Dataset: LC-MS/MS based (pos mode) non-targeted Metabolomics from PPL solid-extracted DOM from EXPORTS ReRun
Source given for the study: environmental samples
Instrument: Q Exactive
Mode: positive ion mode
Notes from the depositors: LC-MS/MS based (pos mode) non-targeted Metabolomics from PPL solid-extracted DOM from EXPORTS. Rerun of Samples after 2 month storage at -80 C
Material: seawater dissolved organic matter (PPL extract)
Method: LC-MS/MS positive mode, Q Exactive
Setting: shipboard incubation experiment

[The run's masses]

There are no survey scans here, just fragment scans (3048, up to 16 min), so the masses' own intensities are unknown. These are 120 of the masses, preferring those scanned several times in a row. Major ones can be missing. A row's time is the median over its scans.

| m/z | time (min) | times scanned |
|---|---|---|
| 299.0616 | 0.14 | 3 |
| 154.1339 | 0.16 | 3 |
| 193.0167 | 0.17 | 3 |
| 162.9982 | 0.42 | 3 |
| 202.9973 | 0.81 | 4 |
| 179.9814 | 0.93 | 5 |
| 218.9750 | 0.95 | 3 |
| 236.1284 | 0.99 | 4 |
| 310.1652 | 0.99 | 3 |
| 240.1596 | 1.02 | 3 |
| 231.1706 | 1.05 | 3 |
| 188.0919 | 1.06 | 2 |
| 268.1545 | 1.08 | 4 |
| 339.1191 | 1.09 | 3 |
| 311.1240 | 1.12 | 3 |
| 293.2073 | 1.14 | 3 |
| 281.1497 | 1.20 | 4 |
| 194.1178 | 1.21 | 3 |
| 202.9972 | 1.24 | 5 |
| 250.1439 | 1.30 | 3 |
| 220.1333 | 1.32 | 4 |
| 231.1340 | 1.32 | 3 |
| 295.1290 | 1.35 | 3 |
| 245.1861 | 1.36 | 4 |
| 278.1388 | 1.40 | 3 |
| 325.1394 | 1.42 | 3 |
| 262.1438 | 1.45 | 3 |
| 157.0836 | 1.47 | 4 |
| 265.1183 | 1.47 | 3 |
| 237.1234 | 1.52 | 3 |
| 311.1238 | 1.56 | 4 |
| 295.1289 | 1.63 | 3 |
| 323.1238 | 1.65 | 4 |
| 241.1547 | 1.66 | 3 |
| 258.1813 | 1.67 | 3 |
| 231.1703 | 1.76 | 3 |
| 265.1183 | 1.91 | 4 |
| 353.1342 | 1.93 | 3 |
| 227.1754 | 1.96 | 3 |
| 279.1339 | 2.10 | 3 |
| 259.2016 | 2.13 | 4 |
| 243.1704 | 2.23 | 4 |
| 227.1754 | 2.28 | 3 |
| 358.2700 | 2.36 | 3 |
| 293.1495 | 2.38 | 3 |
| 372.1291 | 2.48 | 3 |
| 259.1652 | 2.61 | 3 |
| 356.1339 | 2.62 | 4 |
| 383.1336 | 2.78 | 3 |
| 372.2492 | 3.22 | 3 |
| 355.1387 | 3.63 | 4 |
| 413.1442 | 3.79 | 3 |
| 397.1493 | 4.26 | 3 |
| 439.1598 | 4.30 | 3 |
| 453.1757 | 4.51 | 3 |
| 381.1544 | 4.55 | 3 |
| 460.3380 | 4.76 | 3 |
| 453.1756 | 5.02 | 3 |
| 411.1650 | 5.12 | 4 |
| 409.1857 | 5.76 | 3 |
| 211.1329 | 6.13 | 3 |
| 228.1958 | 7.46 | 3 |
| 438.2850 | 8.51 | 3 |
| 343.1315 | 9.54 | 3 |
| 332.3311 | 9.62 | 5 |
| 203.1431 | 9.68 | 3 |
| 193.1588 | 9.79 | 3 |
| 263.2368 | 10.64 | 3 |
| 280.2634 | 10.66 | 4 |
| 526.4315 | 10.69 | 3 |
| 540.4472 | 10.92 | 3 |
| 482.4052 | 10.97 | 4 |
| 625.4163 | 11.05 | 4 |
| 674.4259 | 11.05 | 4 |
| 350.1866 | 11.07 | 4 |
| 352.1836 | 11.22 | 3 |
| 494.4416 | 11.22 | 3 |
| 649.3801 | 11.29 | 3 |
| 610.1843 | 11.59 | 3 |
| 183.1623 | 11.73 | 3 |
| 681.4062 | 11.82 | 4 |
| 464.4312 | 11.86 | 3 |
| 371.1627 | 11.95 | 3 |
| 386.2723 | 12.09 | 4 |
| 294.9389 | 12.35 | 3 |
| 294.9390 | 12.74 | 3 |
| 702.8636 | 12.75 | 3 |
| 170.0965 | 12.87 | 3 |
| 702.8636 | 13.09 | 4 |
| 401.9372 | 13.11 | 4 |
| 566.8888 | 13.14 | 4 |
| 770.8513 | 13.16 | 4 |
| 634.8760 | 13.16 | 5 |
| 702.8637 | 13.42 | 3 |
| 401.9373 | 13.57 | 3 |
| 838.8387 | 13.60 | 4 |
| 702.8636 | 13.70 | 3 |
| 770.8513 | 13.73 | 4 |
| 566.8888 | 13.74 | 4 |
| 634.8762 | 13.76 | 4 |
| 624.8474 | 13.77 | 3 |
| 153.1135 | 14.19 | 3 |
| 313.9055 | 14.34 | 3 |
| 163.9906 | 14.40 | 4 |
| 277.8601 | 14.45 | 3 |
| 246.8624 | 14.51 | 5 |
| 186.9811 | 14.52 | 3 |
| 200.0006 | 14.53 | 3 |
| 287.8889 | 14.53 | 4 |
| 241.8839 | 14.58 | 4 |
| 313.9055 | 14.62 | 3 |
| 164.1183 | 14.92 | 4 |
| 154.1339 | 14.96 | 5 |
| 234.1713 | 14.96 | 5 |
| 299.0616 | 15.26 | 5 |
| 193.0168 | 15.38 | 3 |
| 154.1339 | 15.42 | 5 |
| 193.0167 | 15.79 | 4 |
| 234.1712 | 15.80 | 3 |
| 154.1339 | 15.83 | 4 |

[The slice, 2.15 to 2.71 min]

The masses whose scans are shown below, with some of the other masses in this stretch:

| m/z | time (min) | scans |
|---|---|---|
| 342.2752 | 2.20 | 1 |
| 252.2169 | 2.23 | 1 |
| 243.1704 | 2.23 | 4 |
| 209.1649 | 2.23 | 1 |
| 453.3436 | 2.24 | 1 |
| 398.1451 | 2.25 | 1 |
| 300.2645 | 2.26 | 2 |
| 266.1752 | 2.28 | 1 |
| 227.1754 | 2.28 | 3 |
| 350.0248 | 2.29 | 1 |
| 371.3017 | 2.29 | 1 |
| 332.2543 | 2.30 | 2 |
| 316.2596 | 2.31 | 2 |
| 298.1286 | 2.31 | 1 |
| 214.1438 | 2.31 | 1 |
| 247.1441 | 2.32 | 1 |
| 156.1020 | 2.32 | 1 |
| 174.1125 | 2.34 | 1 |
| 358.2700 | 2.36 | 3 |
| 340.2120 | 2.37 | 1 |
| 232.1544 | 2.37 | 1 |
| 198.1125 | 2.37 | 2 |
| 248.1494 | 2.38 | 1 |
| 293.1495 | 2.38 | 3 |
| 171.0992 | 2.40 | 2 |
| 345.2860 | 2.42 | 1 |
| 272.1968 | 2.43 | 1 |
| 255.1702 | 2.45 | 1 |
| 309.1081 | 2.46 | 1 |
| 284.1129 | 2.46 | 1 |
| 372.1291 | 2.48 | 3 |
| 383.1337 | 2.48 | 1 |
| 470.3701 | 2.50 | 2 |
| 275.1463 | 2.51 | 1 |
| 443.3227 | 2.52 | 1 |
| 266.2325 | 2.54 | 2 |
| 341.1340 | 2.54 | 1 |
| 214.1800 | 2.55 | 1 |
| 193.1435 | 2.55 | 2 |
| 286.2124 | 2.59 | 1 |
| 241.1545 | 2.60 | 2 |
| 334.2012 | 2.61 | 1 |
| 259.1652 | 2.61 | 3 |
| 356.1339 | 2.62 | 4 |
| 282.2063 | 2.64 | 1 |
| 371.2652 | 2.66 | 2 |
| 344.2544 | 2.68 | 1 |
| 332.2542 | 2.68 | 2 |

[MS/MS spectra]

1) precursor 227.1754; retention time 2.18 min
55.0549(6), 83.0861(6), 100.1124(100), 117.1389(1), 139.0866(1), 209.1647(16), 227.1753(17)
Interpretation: Assigned product ions: 209.1647 C12H21N2O+, 100.1124 C6H14N+, 83.0861 C6H11+, 55.0549 C4H7+. Composition C12H23N2O2+; not identified further.

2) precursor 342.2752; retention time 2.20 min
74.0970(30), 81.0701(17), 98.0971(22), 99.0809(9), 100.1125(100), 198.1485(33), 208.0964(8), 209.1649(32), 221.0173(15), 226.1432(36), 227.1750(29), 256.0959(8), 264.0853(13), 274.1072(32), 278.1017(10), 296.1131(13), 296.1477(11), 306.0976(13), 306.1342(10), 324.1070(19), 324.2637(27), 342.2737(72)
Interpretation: Fragments with one fitting formula: 100.1125 C6H14N+, 99.0809 C6H11O+, 98.0971 C6H12N+, 81.0701 C6H9+, 74.0970 C4H12N+.

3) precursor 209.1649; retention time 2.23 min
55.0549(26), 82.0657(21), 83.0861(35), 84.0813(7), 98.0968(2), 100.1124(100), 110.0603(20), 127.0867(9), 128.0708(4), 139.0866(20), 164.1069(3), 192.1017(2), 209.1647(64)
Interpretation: Composition C12H21N2O+; not identified further.

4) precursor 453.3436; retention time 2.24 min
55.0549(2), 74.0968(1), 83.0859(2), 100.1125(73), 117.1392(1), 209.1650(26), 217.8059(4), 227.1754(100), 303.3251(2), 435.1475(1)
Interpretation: Composition C24H45N4O4+; not identified further.

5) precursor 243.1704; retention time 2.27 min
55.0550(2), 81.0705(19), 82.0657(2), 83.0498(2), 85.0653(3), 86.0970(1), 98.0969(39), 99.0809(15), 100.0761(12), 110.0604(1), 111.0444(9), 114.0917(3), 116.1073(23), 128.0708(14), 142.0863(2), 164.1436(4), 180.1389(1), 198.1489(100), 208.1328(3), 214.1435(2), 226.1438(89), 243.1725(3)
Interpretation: Composition C12H23N2O3+; not identified further.

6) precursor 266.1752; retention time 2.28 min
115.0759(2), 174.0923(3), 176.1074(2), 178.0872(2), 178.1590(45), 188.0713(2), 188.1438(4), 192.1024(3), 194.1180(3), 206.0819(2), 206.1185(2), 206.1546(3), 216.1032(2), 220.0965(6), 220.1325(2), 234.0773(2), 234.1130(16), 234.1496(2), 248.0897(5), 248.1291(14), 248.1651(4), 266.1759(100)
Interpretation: Peaks explained: 248.1651 C15H22NO2+, 188.1438 C13H18N+, 178.1590 C12H20N+. Composition C15H24NO3+; not identified further.

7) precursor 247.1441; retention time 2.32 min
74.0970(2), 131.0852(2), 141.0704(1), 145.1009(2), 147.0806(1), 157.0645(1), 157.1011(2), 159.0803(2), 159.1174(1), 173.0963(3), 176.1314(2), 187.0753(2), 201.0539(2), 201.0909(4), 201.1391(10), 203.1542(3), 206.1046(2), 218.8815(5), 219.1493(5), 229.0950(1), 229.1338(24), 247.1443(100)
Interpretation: Assigned product ions: 229.1338 C14H17N2O+, 219.1493 C13H19N2O+, 201.1391 C13H17N2+. Composition C14H19N2O2+; not identified further.

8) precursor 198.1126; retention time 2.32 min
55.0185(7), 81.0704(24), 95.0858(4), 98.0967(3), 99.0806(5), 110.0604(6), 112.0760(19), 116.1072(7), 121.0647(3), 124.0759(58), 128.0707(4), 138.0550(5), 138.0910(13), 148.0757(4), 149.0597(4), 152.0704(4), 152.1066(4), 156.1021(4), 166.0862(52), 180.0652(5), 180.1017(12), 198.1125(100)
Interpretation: Peaks explained: 166.0862 C9H12NO2+, 124.0759 C7H10NO+, 81.0704 C6H9+. Composition C10H16NO3+; not identified further.

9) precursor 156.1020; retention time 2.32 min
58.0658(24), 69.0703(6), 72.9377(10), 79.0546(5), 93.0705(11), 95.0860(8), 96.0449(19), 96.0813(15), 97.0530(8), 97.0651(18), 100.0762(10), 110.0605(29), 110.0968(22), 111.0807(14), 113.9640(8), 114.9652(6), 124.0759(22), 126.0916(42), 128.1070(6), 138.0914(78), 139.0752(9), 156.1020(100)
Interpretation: Composition C8H14NO2+; not identified further.

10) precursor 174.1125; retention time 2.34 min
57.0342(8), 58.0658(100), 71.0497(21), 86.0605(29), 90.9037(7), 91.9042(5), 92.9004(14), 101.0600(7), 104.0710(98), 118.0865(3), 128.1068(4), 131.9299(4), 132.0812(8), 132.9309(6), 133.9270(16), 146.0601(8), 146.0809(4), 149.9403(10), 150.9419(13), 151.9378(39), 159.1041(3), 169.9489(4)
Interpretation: Assigned ions: 104.0710 C4H10NO2+, 86.0605 C4H8NO+, 58.0658 C3H8N+. Ion C8H16NO3+, likely [M+H]+ of C8H15NO3; structure open.

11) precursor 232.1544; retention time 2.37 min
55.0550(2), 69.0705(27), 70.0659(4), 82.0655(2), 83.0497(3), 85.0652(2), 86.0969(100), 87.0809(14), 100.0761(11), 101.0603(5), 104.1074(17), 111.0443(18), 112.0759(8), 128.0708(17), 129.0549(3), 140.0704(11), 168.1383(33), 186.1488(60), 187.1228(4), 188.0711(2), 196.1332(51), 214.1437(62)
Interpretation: Composition C11H22NO4+; not identified further.

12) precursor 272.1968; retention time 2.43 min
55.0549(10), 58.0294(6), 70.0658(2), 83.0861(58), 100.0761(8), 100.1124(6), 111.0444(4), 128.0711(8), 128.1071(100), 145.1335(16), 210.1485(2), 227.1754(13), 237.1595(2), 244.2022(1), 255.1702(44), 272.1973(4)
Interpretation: Composition C13H26N3O3+; not identified further.

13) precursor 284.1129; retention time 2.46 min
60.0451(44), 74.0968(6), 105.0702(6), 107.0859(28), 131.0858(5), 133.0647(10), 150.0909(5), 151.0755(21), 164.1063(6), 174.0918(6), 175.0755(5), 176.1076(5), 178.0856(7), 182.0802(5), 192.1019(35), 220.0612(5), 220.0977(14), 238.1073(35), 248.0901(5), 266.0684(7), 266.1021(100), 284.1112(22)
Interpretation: Fragment formulas: 266.1021 C13H16NO5+, 238.1073 C12H16NO4+, 192.1019 C11H14NO2+, 151.0755 C9H11O2+, 107.0859 C8H11+, 60.0451 C2H6NO+. Ion C13H18NO6+, likely [M+H]+ of C13H17NO6; structure open.

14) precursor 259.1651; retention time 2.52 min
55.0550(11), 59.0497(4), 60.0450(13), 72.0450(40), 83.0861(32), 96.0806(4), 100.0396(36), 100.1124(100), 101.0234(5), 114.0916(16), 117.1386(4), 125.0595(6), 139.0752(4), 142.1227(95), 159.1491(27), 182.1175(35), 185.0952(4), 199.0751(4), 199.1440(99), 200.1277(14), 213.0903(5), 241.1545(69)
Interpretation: Peaks explained: 241.1545 C12H21N2O3+, 199.1440 C10H19N2O2+, 142.1227 C8H16NO+, 100.1124 C6H14N+. Ion C12H23N2O4+, likely [M+H]+ of C12H22N2O4; structure open.
Candidates for C12H22N2O4 [M+H]+, with the chance of each:
0.17 CC(=O)NCCCCCCNC(=O)CCC(=O)O (in silico)
0.83 not listed

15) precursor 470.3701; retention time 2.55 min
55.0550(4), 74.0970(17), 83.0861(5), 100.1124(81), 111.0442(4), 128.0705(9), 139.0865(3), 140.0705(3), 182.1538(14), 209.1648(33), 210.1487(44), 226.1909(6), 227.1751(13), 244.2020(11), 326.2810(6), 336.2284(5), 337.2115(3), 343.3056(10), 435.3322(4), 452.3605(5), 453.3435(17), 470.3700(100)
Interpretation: Ion C24H48N5O4+, likely [M+H]+ of C24H47N5O4; structure open.

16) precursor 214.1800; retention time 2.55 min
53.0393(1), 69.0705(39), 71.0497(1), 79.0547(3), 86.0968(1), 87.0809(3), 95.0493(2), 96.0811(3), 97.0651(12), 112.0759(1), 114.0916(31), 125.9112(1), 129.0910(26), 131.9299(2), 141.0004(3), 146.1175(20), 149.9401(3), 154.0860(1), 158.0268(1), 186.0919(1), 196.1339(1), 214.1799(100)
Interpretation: Assigned product ions: 146.1175 C7H16NO2+, 129.0910 C7H13O2+, 114.0916 C6H12NO+, 97.0651 C6H9O+, 79.0547 C6H7+, 69.0705 C5H9+. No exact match. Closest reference: a known compound, O=C(O)CCCCCNC1CCCC1 ([M+H]+ 200.1645), shifted by +14.0157 (+CH2). That gives C12H23NO2 ([M+H]+). Suggests one more CH2 (methylated form or homolog). The scaffold is a hypothesis.

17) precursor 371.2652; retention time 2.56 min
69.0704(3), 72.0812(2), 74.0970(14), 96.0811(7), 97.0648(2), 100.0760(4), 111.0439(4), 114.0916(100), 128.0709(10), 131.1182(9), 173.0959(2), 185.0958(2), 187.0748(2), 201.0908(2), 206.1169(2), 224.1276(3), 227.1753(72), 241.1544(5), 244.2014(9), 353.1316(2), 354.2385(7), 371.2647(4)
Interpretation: Ion C18H35N4O4+, likely [M+H]+ of C18H34N4O4; structure open.
Candidates for C18H34N4O4 [M+H]+, with the chance of each:
0.07 NC(=O)CCCCCNC(=O)CCCCC(=O)NCCCCCC(N)=O (in silico)
0.04 NC(=O)CCCCCNC(=O)CCCCCNC(=O)CCCCC(N)=O (in silico)
0.89 not listed

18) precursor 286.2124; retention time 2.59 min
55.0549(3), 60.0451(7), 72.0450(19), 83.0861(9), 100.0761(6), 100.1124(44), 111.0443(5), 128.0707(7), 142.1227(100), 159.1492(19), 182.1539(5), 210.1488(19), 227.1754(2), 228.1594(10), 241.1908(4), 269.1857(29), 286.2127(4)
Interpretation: Fragment formulas: 269.1857 C14H25N2O3+, 210.1488 C12H20NO2+, 142.1227 C8H16NO+, 100.1124 C6H14N+. Composition C14H28N3O3+; not identified further.

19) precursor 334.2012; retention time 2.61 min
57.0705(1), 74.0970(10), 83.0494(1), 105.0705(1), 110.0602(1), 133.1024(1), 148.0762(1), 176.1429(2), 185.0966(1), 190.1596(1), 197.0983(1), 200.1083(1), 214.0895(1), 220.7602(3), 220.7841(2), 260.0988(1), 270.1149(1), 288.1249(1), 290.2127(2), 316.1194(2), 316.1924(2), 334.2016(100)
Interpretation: Composition C19H28NO4+; not identified further.

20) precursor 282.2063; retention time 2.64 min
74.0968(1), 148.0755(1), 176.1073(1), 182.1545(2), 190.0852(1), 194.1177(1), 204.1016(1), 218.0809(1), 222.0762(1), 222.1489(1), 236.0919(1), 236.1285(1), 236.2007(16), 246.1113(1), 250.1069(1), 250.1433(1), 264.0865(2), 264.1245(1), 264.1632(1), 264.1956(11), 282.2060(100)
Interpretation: Composition C16H28NO3+; not identified further.

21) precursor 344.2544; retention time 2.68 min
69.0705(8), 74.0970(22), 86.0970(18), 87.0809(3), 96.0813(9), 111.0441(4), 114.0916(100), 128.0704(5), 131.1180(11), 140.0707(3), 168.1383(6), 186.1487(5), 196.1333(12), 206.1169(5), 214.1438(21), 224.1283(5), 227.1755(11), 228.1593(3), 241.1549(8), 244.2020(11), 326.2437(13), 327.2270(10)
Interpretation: Assigned product ions: 326.2437 C17H32N3O3+, 214.1438 C11H20NO3+, 196.1333 C11H18NO2+, 114.0916 C6H12NO+, 86.0970 C5H12N+, 74.0970 C4H12N+. Ion C17H34N3O4+, likely [M+H]+ of C17H33N3O4; structure open.

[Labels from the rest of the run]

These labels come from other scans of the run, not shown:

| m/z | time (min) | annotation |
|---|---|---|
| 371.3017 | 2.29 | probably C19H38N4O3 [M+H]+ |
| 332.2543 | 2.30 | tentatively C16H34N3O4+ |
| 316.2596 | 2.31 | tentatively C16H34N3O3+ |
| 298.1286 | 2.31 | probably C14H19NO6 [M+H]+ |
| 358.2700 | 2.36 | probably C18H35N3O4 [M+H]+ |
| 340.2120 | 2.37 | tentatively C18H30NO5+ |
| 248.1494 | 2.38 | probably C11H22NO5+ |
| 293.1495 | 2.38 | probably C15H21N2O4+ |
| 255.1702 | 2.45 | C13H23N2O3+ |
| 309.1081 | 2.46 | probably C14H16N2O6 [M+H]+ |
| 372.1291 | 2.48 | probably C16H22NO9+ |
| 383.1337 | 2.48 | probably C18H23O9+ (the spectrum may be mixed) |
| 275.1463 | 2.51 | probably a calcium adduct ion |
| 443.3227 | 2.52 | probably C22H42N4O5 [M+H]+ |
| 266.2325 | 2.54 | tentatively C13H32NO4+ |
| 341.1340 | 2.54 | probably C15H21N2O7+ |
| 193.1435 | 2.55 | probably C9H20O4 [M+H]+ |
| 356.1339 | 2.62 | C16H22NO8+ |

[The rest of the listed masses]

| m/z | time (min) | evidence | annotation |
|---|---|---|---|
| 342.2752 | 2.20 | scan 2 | not assigned |
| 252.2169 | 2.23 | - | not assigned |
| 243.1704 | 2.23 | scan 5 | C12H23N2O3+ |
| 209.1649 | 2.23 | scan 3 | C12H21N2O+ |
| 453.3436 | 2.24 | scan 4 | C24H45N4O4+ |
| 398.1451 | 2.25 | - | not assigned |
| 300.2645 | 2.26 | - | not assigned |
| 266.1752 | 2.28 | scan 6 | C15H24NO3+ |
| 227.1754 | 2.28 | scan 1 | C12H23N2O2+ |
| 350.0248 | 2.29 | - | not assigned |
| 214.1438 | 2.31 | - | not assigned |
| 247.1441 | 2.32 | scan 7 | C14H19N2O2+ |
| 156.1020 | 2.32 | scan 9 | C8H14NO2+ |
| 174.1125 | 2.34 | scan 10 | probably C8H15NO3 [M+H]+ |
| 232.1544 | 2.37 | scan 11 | C11H22NO4+ |
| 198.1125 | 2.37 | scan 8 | C10H16NO3+ |
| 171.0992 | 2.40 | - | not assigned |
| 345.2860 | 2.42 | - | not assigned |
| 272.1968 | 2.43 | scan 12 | C13H26N3O3+ |
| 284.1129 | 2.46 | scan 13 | probably C13H17NO6 [M+H]+ |
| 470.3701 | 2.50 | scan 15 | probably C24H47N5O4 [M+H]+ |
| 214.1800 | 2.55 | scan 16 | probably C12H23NO2 [M+H]+ |
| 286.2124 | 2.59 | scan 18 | C14H28N3O3+ |
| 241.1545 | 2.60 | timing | probably [M+H-H2O]+ of the molecule that gives 259.1652 (C12H22N2O4) |
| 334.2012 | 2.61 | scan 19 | C19H28NO4+ |
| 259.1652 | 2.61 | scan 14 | probably C12H22N2O4 [M+H]+ |
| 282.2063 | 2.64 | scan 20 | C16H28NO3+ |
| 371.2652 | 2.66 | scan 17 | probably C18H34N4O4 [M+H]+ |
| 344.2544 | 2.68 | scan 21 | probably C17H33N3O4 [M+H]+ |
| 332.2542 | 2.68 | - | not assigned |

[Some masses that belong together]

- At 2.61 min, 2 masses probably come from one molecule, C12H22N2O4: 259.1652 [M+H]+ and 241.1545 [M+H-H2O]+.